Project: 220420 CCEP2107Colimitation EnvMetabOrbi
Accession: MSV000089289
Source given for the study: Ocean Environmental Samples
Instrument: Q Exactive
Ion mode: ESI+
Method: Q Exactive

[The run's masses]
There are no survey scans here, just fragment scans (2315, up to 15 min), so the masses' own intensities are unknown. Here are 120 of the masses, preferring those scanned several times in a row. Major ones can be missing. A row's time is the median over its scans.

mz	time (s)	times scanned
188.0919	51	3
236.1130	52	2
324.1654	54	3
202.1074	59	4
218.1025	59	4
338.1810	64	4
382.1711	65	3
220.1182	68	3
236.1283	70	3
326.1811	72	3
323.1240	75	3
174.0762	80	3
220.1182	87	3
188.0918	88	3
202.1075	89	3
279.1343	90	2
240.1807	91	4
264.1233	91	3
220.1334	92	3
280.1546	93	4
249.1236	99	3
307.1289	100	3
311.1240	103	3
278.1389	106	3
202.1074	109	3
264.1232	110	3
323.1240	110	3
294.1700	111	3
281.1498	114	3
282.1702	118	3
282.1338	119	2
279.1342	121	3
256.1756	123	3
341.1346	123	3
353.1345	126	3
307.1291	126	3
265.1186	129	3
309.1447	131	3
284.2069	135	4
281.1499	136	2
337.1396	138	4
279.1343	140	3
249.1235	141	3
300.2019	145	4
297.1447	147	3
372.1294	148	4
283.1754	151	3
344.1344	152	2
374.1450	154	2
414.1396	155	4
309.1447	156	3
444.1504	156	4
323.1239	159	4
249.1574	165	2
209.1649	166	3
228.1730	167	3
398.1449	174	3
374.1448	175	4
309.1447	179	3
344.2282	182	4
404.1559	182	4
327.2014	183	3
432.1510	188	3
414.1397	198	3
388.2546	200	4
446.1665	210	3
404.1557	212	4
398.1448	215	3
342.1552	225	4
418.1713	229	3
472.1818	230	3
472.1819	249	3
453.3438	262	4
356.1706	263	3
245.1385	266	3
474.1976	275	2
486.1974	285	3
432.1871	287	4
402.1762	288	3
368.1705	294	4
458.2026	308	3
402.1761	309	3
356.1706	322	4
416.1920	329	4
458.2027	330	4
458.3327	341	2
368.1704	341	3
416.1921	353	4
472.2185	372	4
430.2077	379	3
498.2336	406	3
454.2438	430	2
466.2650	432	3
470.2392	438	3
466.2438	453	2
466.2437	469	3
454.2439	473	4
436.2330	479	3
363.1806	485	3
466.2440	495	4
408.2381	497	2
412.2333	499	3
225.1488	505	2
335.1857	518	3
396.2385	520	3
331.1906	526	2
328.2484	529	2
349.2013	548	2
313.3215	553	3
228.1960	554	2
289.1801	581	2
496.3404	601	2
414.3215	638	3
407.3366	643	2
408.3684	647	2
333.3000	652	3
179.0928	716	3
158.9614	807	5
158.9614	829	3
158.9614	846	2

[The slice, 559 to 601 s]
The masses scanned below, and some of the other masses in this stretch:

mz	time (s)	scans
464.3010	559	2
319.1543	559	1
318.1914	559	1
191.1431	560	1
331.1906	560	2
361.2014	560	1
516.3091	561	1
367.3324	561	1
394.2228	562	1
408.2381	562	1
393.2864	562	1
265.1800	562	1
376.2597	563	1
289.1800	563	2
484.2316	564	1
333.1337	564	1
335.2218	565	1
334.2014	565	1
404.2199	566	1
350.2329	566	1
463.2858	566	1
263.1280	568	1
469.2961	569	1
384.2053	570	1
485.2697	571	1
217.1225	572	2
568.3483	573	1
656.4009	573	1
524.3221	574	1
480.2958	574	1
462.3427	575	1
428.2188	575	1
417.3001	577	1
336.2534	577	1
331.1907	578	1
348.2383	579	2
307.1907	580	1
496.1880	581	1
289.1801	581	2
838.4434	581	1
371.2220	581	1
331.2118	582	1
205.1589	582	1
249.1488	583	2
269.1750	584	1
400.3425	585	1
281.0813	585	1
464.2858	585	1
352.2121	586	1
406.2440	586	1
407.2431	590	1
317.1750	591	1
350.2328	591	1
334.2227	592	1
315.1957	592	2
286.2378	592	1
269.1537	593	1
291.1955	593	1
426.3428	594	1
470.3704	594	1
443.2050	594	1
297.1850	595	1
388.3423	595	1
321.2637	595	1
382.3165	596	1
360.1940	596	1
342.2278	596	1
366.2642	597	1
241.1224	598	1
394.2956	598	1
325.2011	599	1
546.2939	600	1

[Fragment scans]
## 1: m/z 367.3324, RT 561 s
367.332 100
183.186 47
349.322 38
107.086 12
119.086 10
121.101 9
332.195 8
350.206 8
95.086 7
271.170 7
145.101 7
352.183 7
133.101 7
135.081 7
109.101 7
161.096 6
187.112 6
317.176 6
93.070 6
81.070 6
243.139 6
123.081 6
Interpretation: Ion formula C22H43N2O2+; adduct and structure open. A better scan would help confirm this.
Assigned peaks:
- 367.332: precursor
- 349.322: C22H41N2O+ (loss of H2O)
- 187.112: C13H15O+
- 183.186: C11H23N2+
- 161.096: C11H13O+
- 145.101: C11H13+
- 135.081: C9H11O+
- 133.101: C10H13+
- 123.081: C8H11O+
- 121.101: C9H13+
- 119.086: C9H11+
- 109.101: C8H13+
- 107.086: C8H11+
- 95.086: C7H11+
- 93.070: C7H9+
- 81.070: C6H9+

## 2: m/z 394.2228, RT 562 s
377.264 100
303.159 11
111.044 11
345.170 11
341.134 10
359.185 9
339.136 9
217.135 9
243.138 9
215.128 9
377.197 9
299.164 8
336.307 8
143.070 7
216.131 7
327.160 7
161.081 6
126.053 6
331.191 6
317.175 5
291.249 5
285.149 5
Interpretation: Tentative composition C21H32NO6+. Some main peaks are unassigned, so the spectrum may be mixed.

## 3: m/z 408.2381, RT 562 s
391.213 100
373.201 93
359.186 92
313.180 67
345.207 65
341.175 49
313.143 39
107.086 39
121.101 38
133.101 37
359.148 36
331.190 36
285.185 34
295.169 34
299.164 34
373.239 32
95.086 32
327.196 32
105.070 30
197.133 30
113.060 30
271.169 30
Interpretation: Ion formula C22H34NO6+; adduct and structure open.
Assigned peaks:
- 373.201: C22H29O5+ (loss of H2O + NH3)
- 359.186: C21H27O5+
- 345.207: C21H29O4+ (loss of CH5NO2)
- 341.175: C21H25O4+
- 331.190: C20H27O4+ (loss of C2H7NO2)
- 327.196: C21H27O3+
- 313.180: C20H25O3+
- 313.143: C19H21O4+
- 299.164: C19H23O3+
- 295.169: C20H23O2+
- 285.185: C19H25O2+
- 271.169: C18H23O2+
- 197.133: C15H17+
- 133.101: C10H13+
- 121.101: C9H13+
- 113.060: C6H9O2+
- 107.086: C8H11+
- 105.070: C8H9+
- 95.086: C7H11+

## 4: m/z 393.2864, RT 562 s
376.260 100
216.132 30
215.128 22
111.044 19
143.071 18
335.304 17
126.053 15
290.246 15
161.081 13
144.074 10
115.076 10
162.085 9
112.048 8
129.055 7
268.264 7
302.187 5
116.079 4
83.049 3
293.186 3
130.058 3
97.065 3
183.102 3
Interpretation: Tentative composition C21H37N4O3+.
Assigned peaks:
- 376.260: C21H34N3O3+ (loss of NH3)
- 290.246: C17H30N4+•
- 268.264: C17H34NO+
- 143.071: C7H11O3+
- 129.055: C6H9O3+
- 115.076: C6H11O2+
- 111.044: C6H7O2+
Ranked candidates for C21H33N3O3 [M+NH4]+:
- 0.43 CC(C)(C)C(=O)Nc1cc(NC(=O)C(C)(C)C)cc(NC(=O)C(C)(C)C)c1
- 0.57 other

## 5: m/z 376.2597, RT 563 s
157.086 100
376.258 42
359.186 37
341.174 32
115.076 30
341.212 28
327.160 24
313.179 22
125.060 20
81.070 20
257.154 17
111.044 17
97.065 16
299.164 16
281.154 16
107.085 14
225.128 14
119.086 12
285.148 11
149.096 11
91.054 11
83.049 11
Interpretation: C21H34N3O3+; most likely C21H33N3O3 as [M+H]+. No structure assigned. Class: Benzene and substituted derivatives. A better scan would help confirm this.
Assigned peaks:
- 376.258: precursor
- 257.154: C17H21O2+
- 157.086: C8H13O3+
- 149.096: C10H13O+
- 125.060: C7H9O2+
- 119.086: C9H11+
- 115.076: C6H11O2+
- 111.044: C6H7O2+
- 107.085: C8H11+
- 97.065: C6H9O+
- 91.054: C7H7+
- 83.049: C5H7O+
- 81.070: C6H9+
Ranked candidates for C21H33N3O3 [M+H]+:
- 0.15 CC(C)(C)C(=O)Nc1cc(NC(=O)C(C)(C)C)cc(NC(=O)C(C)(C)C)c1
- 0.85 other

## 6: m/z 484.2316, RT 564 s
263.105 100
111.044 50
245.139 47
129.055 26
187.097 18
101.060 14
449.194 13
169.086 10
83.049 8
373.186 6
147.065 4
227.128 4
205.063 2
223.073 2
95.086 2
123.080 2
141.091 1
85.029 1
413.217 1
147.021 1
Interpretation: Ranked ion formulas (unconfirmed): C20H39NO10P+, score 0.12. Neutral losses: H2O + NH3 to 449.194. Fragments with one fitting formula: 169.086 C9H13O3+, 129.055 C6H9O3+, 111.044 C6H7O2+, 101.060 C5H9O2+, 83.049 C5H7O+.

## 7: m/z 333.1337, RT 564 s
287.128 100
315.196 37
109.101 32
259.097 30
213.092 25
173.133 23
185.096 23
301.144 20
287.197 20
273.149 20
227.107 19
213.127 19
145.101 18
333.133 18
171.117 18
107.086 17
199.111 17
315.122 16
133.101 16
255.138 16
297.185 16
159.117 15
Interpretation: C18H21O6+; most likely C18H20O6 as [M+H]+. No structure assigned.
Assigned peaks:
- 333.133: precursor
- 287.128: C17H19O4+ (loss of CH2O2)
- 259.097: C15H15O4+ (loss of C3H6O2)
- 255.138: C17H19O2+ (loss of CH2O4)
- 227.107: C15H15O2+
- 213.127: C15H17O+
- 213.092: C14H13O2+
- 199.111: C14H15O+
- 185.096: C13H13O+
- 173.133: C13H17+
- 171.117: C13H15+
- 159.117: C12H15+
- 145.101: C11H13+
- 133.101: C10H13+
- 109.101: C8H13+
- 107.086: C8H11+

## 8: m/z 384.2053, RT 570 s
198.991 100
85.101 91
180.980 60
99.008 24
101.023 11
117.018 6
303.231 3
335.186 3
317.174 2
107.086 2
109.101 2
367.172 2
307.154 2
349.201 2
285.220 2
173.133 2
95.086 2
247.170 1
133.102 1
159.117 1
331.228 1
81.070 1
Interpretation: C16H34NO7S+; most likely C16H30O7S as [M+NH4]+. No structure assigned. Class: Fatty Acyls.
Assigned peaks:
- 198.991: C4H7O7S+
- 180.980: C4H5O6S+
- 117.018: C4H5O4+
- 101.023: C4H5O3+
- 99.008: C4H3O3+
- 85.101: C6H13+
Ranked candidates for C16H30O7S [M+NH4]+:
- 0.06 1,4-di(hexan-2-yloxy)-1,4-dioxobutane-2-sulfonic acid, CCCCC(C)OC(=O)CC(C(=O)OC(C)CCCC)S(=O)(=O)O
- 0.05 CC(C)CC(C)OC(=O)CC(C(=O)OC(C)CC(C)C)S(=O)(=O)O
- 0.04 1,4-bis(2-ethylbutoxy)-1,4-dioxobutane-2-sulfonic acid, CCC(CC)COC(=O)CC(C(=O)OCC(CC)CC)S(=O)(=O)O
- 0.03 1,4-dihexoxy-1,4-dioxobutane-2-sulfonic acid, CCCCCCOC(=O)CC(C(=O)OCCCCCC)S(=O)(=O)O
- 0.03 CC(OC(=O)CC(C(=O)OC(C)C(C)(C)C)S(=O)(=O)O)C(C)(C)C
- 0.79 other

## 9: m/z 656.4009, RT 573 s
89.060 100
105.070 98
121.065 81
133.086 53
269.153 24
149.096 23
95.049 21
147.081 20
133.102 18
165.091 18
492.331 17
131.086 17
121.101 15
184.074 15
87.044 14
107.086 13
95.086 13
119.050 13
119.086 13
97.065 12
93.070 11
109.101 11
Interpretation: C34H58NO11+; most likely C34H54O11 as [M+NH4]+. No structure assigned.
Assigned peaks:
- 269.153: C18H21O2+
- 165.091: C10H13O2+
- 149.096: C10H13O+
- 147.081: C10H11O+
- 133.102: C10H13+
- 133.086: C6H13O3+
- 131.086: C10H11+
- 121.101: C9H13+
- 121.065: C8H9O+
- 119.086: C9H11+
- 119.050: C8H7O+
- 109.101: C8H13+
- 107.086: C8H11+
- 105.070: C8H9+
- 97.065: C6H9O+
- 95.086: C7H11+
- 95.049: C6H7O+
- 93.070: C7H9+
- 89.060: C4H9O2+
- 87.044: C4H7O2+
Ranked candidates for C34H54O11 [M+NH4]+:
- 0.08 CC(c1ccccc1)c1ccc(OCCOCCOCCOCCOCCOCCOCCOCCOCCOCCO)cc1 (in silico)
- 0.03 CC(c1ccccc1)c1ccccc1OCCOCCOCCOCCOCCOCCOCCOCCOCCOCCO (in silico)
- 0.89 other

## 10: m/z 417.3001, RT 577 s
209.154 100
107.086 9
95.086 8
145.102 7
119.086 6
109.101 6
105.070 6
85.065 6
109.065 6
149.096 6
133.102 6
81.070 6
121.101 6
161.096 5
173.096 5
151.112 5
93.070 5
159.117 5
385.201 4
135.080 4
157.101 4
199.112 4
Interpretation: Ion formula C26H41O4+; adduct and structure open.
Assigned peaks:
- 209.154: C13H21O2+
- 199.112: C14H15O+
- 173.096: C12H13O+
- 161.096: C11H13O+
- 159.117: C12H15+
- 157.101: C12H13+
- 151.112: C10H15O+
- 149.096: C10H13O+
- 145.102: C11H13+
- 135.080: C9H11O+
- 133.102: C10H13+
- 121.101: C9H13+
- 119.086: C9H11+
- 109.101: C8H13+
- 109.065: C7H9O+
- 107.086: C8H11+
- 105.070: C8H9+
- 95.086: C7H11+
- 93.070: C7H9+
- 85.065: C5H9O+
- 81.070: C6H9+

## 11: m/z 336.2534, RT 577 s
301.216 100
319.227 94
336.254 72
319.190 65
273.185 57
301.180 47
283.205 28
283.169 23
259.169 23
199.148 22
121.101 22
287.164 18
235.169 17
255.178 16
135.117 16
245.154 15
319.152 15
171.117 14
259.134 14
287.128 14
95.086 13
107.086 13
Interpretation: C20H34NO3+; most likely C20H30O3 as [M+NH4]+. No structure assigned.
Assigned peaks:
- 336.254: precursor
- 319.227: C20H31O3+ (loss of NH3)
- 301.216: C20H29O2+ (loss of H2O + NH3)
- 283.205: C20H27O+ (loss of 2 H2O + NH3)
- 273.185: C18H25O2+
- 259.169: C17H23O2+
- 235.169: C15H23O2+
- 171.117: C13H15+
- 135.117: C10H15+
- 121.101: C9H13+
- 107.086: C8H11+
- 95.086: C7H11+

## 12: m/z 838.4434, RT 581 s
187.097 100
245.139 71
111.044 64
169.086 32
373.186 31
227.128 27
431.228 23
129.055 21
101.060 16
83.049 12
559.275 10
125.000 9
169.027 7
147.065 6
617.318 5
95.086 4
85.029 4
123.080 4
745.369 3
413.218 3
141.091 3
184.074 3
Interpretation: C39H68NO18+; most likely C39H64O18 as [M+NH4]+. No structure assigned.
Assigned peaks:
- 617.318: C30H49O13+
- 559.275: C27H43O12+
- 431.228: C21H35O9+
- 373.186: C18H29O8+
- 245.139: C12H21O5+
- 227.128: C12H19O4+
- 187.097: C9H15O4+
- 169.086: C9H13O3+
- 147.065: C6H11O4+
- 129.055: C6H9O3+
- 123.080: C8H11O+
- 111.044: C6H7O2+
- 101.060: C5H9O2+
- 95.086: C7H11+
- 85.029: C4H5O2+
- 83.049: C5H7O+

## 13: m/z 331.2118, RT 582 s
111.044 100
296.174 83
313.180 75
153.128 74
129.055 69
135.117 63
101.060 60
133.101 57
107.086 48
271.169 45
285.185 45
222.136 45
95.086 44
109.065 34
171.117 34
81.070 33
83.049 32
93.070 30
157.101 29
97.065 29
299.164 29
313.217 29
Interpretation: C17H31O6+; most likely C17H30O6 as [M+H]+. No structure assigned.
Assigned peaks:
- 171.117: C13H15+
- 157.101: C12H13+
- 153.128: C10H17O+
- 135.117: C10H15+
- 133.101: C10H13+
- 129.055: C6H9O3+
- 111.044: C6H7O2+
- 109.065: C7H9O+
- 107.086: C8H11+
- 101.060: C5H9O2+
- 97.065: C6H9O+
- 95.086: C7H11+
- 93.070: C7H9+
- 83.049: C5H7O+
- 81.070: C6H9+

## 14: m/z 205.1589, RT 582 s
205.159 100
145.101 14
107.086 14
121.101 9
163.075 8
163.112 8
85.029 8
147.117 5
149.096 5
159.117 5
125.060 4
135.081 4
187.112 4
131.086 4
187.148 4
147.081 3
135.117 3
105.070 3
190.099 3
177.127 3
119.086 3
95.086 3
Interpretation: Ion formula C14H21O+; adduct and structure open.
Assigned peaks:
- 205.159: precursor
- 187.148: C14H19+ (loss of H2O)
- 177.127: C12H17O+ (loss of C2H4)
- 163.112: C11H15O+ (loss of C3H6)
- 159.117: C12H15+ (loss of C2H6O)
- 149.096: C10H13O+ (loss of C4H8)
- 147.117: C11H15+ (loss of C3H6O)
- 147.081: C10H11O+ (loss of C4H10)
- 145.101: C11H13+ (loss of C3H8O)
- 135.117: C10H15+ (loss of C4H6O)
- 135.081: C9H11O+ (loss of C5H10)
- 131.086: C10H11+ (loss of C4H10O)
- 121.101: C9H13+ (loss of C5H8O)
- 119.086: C9H11+ (loss of C5H10O)
- 107.086: C8H11+ (loss of C6H10O)
- 105.070: C8H9+
- 95.086: C7H11+

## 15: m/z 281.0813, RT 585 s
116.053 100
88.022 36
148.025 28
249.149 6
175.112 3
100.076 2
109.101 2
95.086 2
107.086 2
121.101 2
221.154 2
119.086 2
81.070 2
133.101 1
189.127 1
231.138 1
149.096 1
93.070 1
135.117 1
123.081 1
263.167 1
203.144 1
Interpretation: C10H21N2OS3+; most likely C10H20N2OS3 as [M+H]+. No structure assigned.
Assigned peaks:
- 148.025: C5H10NS2+
- 116.053: C5H10NS+
- 88.022: C3H6NS+
Ranked candidates for C10H20N2OS3 [M+H]+:
- 0.27 S-(diethylcarbamothioylsulfanyl) N,N-diethylcarbamothioate, CCN(CC)C(=O)SSC(=S)N(CC)CC
- 0.73 other

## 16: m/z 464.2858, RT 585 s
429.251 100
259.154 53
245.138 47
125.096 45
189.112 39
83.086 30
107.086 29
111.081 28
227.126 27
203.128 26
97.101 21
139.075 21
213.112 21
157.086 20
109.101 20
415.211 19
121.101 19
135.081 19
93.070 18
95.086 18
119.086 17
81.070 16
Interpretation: Ion formula C22H42NO9+; adduct and structure open.
Assigned peaks:
- 259.154: C13H23O5+
- 245.138: C12H21O5+
- 213.112: C11H17O4+
- 203.128: C10H19O4+
- 189.112: C9H17O4+
- 157.086: C8H13O3+
- 139.075: C8H11O2+
- 135.081: C9H11O+
- 125.096: C8H13O+
- 121.101: C9H13+
- 119.086: C9H11+
- 111.081: C7H11O+
- 109.101: C8H13+
- 107.086: C8H11+
- 97.101: C7H13+
- 95.086: C7H11+
- 93.070: C7H9+
- 83.086: C6H11+
- 81.070: C6H9+

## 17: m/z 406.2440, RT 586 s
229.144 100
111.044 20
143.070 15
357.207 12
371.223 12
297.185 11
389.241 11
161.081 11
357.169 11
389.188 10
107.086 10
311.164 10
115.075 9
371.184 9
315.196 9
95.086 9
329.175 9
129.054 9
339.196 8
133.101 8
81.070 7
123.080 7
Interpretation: C19H36NO8+; most likely C19H32O8 as [M+NH4]+. No structure assigned.
Assigned peaks:
- 229.144: C12H21O4+
- 161.081: C7H13O4+
- 143.070: C7H11O3+
- 133.101: C10H13+
- 129.054: C6H9O3+
- 123.080: C8H11O+
- 115.075: C6H11O2+
- 111.044: C6H7O2+
- 107.086: C8H11+
- 95.086: C7H11+
- 81.070: C6H9+

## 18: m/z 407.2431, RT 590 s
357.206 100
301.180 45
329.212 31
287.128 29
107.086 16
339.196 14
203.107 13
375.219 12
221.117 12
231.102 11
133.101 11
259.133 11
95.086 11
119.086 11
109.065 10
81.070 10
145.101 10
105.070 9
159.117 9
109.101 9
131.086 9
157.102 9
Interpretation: C23H35O6+; most likely C23H34O6 as [M+H]+. No structure assigned.
Assigned peaks:
- 357.206: C22H29O4+
- 339.196: C22H27O3+
- 329.212: C21H29O3+ (loss of C2H6O3)
- 301.180: C19H25O3+
- 259.133: C16H19O3+
- 231.102: C14H15O3+
- 221.117: C13H17O3+
- 203.107: C13H15O2+
- 159.117: C12H15+
- 157.102: C12H13+
- 145.101: C11H13+
- 133.101: C10H13+
- 131.086: C10H11+
- 119.086: C9H11+
- 109.101: C8H13+
- 109.065: C7H9O+
- 107.086: C8H11+
- 105.070: C8H9+
- 95.086: C7H11+
- 81.070: C6H9+

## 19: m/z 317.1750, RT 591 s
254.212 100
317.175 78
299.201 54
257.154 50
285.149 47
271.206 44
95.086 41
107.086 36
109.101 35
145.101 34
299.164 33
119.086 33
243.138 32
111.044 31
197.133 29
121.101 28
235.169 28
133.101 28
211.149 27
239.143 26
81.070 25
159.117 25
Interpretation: Ion formula C19H25O4+; adduct and structure open.
Assigned peaks:
- 317.175: precursor
- 299.164: C19H23O3+ (loss of H2O)
- 285.149: C18H21O3+ (loss of CH4O)
- 257.154: C17H21O2+ (loss of C2H4O2)
- 243.138: C16H19O2+ (loss of C3H6O2)
- 239.143: C17H19O+ (loss of C2H6O3)
- 235.169: C15H23O2+ (loss of C4H2O2)
- 211.149: C16H19+
- 197.133: C15H17+
- 159.117: C12H15+
- 145.101: C11H13+
- 133.101: C10H13+
- 121.101: C9H13+
- 119.086: C9H11+
- 111.044: C6H7O2+
- 109.101: C8H13+
- 107.086: C8H11+
- 95.086: C7H11+
- 81.070: C6H9+

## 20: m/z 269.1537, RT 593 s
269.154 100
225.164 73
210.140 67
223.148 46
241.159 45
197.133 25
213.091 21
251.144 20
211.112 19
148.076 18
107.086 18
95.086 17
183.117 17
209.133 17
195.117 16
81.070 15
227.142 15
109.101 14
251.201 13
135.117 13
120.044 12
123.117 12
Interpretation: Ion formula C18H21O2+; adduct and structure open.
Assigned peaks:
- 269.154: precursor
- 251.144: C18H19O+ (loss of H2O)
- 241.159: C17H21O+ (loss of CO)
- 225.164: C17H21+ (loss of CO2)
- 223.148: C17H19+ (loss of CH2O2)
- 213.091: C14H13O2+ (loss of C4H8)
- 211.112: C15H15O+ (loss of C3H6O)
- 210.140: C16H18+•
- 209.133: C16H17+ (loss of C2H4O2)
- 197.133: C15H17+ (loss of C3H4O2)
- 195.117: C15H15+ (loss of C3H6O2)
- 183.117: C14H15+ (loss of C4H6O2)
- 135.117: C10H15+
- 123.117: C9H15+
- 109.101: C8H13+
- 107.086: C8H11+
- 95.086: C7H11+
- 81.070: C6H9+

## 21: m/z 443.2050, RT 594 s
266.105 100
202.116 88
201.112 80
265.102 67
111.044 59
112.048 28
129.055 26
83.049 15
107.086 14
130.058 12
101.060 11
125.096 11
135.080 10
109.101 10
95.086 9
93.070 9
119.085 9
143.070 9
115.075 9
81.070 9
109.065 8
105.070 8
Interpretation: Tentative composition C23H32NaO7+. Another ion of the same compound would help confirm this.

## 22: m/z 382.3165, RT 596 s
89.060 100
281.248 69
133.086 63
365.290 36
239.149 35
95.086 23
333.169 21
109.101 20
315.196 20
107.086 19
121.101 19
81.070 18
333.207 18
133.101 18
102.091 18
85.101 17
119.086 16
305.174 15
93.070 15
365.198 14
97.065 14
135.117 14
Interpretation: C19H44NO6+; most likely C19H40O6 as [M+NH4]+. No structure assigned. Class: Organooxygen compounds.
Assigned peaks:
- 365.290: C19H41O6+ (loss of NH3)
- 281.248: C18H33O2+
- 239.149: C10H23O6+
- 135.117: C10H15+
- 133.101: C10H13+
- 133.086: C6H13O3+
- 121.101: C9H13+
- 119.086: C9H11+
- 109.101: C8H13+
- 107.086: C8H11+
- 97.065: C6H9O+
- 95.086: C7H11+
- 93.070: C7H9+
- 89.060: C4H9O2+
- 85.101: C6H13+
- 81.070: C6H9+

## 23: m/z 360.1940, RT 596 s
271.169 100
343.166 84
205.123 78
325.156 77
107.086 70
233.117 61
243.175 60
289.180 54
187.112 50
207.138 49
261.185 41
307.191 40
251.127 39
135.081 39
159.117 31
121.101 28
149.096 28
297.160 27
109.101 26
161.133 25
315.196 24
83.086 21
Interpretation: Ion formula C18H31ClNO4+; adduct and structure open.
Assigned peaks:
- 325.156: C18H26ClO3+ (loss of H2O + NH3)
- 261.185: C17H25O2+
- 243.175: C17H23O+
- 207.138: C13H19O2+
- 187.112: C13H15O+
- 161.133: C12H17+
- 159.117: C12H15+
- 149.096: C10H13O+
- 135.081: C9H11O+
- 121.101: C9H13+
- 109.101: C8H13+
- 107.086: C8H11+
- 83.086: C6H11+

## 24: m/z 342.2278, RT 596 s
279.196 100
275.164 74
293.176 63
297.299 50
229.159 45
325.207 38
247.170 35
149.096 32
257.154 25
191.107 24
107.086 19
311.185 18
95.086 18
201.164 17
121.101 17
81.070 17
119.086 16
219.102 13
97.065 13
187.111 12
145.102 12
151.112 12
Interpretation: C18H32NO5+; most likely C18H28O5 as [M+NH4]+. No structure assigned.
Assigned peaks:
- 311.185: C17H27O5+ (loss of CH5N)
- 279.196: C17H27O3+ (loss of CH5NO2)
- 275.164: C17H23O3+
- 257.154: C17H21O2+
- 247.170: C16H23O2+
- 229.159: C16H21O+
- 201.164: C15H21+
- 187.111: C13H15O+
- 151.112: C10H15O+
- 149.096: C10H13O+
- 145.102: C11H13+
- 121.101: C9H13+
- 119.086: C9H11+
- 107.086: C8H11+
- 97.065: C6H9O+
- 95.086: C7H11+
- 81.070: C6H9+

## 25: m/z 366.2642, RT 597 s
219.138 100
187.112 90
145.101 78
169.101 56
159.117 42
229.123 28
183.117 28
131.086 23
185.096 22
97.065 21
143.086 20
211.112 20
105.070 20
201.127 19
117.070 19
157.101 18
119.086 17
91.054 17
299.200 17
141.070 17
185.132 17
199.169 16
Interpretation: C21H36NO4+; most likely C21H32O4 as [M+NH4]+. No structure assigned.
Assigned peaks:
- 299.200: C20H27O2+
- 219.138: C14H19O2+
- 201.127: C14H17O+
- 199.169: C12H23O2+
- 187.112: C13H15O+
- 185.132: C14H17+
- 185.096: C13H13O+
- 183.117: C14H15+
- 169.101: C13H13+
- 159.117: C12H15+
- 157.101: C12H13+
- 145.101: C11H13+
- 143.086: C11H11+
- 141.070: C11H9+
- 131.086: C10H11+
- 119.086: C9H11+
- 117.070: C9H9+
- 105.070: C8H9+
- 97.065: C6H9O+
- 91.054: C7H7+

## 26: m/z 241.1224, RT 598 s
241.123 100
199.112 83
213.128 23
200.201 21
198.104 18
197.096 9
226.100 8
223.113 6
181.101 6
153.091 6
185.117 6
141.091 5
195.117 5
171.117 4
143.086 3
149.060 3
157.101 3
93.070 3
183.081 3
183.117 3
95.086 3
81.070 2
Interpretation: Ion formula C16H17O2+; adduct and structure open.
Assigned peaks:
- 241.123: precursor
- 223.113: C16H15O+ (loss of H2O)
- 213.128: C15H17O+ (loss of CO)
- 199.112: C14H15O+ (loss of C2H2O)
- 198.104: C14H14O+•
- 197.096: C14H13O+ (loss of C2H4O)
- 195.117: C15H15+ (loss of CH2O2)
- 181.101: C14H13+ (loss of C2H4O2)
- 171.117: C13H15+ (loss of C3H2O2)
- 153.091: C9H13O2+ (loss of C7H4)
- 143.086: C11H11+ (loss of C5H6O2)
- 141.091: C8H13O2+

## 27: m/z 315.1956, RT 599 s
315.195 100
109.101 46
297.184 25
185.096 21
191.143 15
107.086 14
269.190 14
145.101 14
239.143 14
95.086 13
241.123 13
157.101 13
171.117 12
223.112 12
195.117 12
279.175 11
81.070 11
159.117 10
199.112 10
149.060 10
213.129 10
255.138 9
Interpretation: Ion formula C20H27O3+; adduct and structure open.
Assigned peaks:
- 315.195: precursor
- 297.184: C20H25O2+ (loss of H2O)
- 279.175: C20H23O+ (loss of 2 H2O)
- 269.190: C19H25O+ (loss of CH2O2)
- 255.138: C17H19O2+ (loss of C3H8O)
- 241.123: C16H17O2+ (loss of C4H10O)
- 239.143: C17H19O+ (loss of C3H8O2)
- 199.112: C14H15O+
- 195.117: C15H15+
- 191.143: C13H19O+
- 185.096: C13H13O+
- 171.117: C13H15+
- 159.117: C12H15+
- 157.101: C12H13+
- 149.060: C9H9O2+
- 145.101: C11H13+
- 109.101: C8H13+
- 107.086: C8H11+
- 95.086: C7H11+
- 81.070: C6H9+

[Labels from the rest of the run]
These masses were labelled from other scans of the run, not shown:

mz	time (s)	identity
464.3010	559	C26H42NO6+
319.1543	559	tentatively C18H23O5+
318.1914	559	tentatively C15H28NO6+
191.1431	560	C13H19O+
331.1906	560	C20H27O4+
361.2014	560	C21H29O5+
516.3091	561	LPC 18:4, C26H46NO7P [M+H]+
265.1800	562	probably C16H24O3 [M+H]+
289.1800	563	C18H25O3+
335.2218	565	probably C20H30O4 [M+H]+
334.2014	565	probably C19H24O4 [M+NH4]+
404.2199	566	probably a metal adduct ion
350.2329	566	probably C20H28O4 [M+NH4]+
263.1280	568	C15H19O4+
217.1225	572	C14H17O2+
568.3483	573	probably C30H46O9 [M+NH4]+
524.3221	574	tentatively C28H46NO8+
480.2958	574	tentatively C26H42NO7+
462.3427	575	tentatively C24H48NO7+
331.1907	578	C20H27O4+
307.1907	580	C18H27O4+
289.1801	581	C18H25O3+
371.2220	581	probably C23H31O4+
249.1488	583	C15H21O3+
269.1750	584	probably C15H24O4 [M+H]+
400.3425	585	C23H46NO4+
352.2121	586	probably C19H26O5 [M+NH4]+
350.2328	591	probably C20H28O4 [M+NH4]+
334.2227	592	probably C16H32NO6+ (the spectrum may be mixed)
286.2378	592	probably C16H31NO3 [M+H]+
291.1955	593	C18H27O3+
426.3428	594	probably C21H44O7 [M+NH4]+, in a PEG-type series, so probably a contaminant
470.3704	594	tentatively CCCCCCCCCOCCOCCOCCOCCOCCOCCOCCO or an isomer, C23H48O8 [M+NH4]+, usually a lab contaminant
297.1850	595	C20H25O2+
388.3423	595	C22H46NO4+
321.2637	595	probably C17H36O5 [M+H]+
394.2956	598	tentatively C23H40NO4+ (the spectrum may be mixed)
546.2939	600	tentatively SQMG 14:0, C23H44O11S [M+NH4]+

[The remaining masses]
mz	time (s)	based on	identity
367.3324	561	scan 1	probably C22H43N2O2+
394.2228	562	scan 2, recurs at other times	tentatively C21H32NO6+ (the spectrum may be mixed) (perhaps background, or a peak's tail)
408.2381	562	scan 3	C22H34NO6+
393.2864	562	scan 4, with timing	probably [M+NH4]+ of the molecule that gives 376.2597 (C21H33N3O3)
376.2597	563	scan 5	probably C21H33N3O3 [M+H]+
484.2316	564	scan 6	unassigned
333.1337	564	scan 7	probably C18H20O6 [M+H]+
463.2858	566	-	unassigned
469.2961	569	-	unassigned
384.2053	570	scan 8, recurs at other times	probably C16H30O7S [M+NH4]+ (perhaps background, or a peak's tail)
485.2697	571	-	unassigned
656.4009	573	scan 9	probably C34H54O11 [M+NH4]+
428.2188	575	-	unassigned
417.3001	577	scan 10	C26H41O4+
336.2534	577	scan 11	probably C20H30O3 [M+NH4]+
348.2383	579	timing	probably [M+NH4]+ of the molecule that gives 331.2118 (C17H30O6)
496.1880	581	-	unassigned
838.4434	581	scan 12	probably C39H64O18 [M+NH4]+
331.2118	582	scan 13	probably C17H30O6 [M+H]+
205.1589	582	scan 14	C14H21O+
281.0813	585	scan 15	probably C10H20N2OS3 [M+H]+
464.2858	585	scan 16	C22H42NO9+
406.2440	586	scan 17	probably C19H32O8 [M+NH4]+
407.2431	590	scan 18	probably C23H34O6 [M+H]+
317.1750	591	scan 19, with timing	probably [M+H-H2O]+ of the molecule that gives 352.2121 (C19H26O5)
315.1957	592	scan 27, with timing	probably [M+H-H2O]+ of the molecule that gives 350.2328 (C20H28O4)
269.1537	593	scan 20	C18H21O2+
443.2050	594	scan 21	tentatively C23H32NaO7+
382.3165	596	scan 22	probably C19H40O6 [M+NH4]+, in a PEG-type series, so probably a contaminant
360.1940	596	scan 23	C18H31ClNO4+
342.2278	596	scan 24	probably C18H28O5 [M+NH4]+
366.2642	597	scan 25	probably C21H32O4 [M+NH4]+
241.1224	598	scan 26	C16H17O2+
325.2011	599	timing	probably [M+H]+ of the molecule that gives 342.2278 (C18H28O5)

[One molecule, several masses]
- At 563 s, 2 masses probably come from one molecule, C21H33N3O3: 376.2597 [M+H]+ and 393.2864 [M+NH4]+.
- At 582 s, 2 masses probably come from one molecule, C17H30O6: 331.2118 [M+H]+ and 348.2383 [M+NH4]+.
- At 586 s, 2 masses probably come from one molecule, C19H26O5: 352.2121 [M+NH4]+ and 317.1750 [M+H-H2O]+.
- At 591 s, 2 masses probably come from one molecule, C20H28O4: 350.2328 [M+NH4]+ and 315.1957 [M+H-H2O]+.
- At 596 s, 2 masses probably come from one molecule, C18H28O5: 342.2278 [M+NH4]+ and 325.2011 [M+H]+.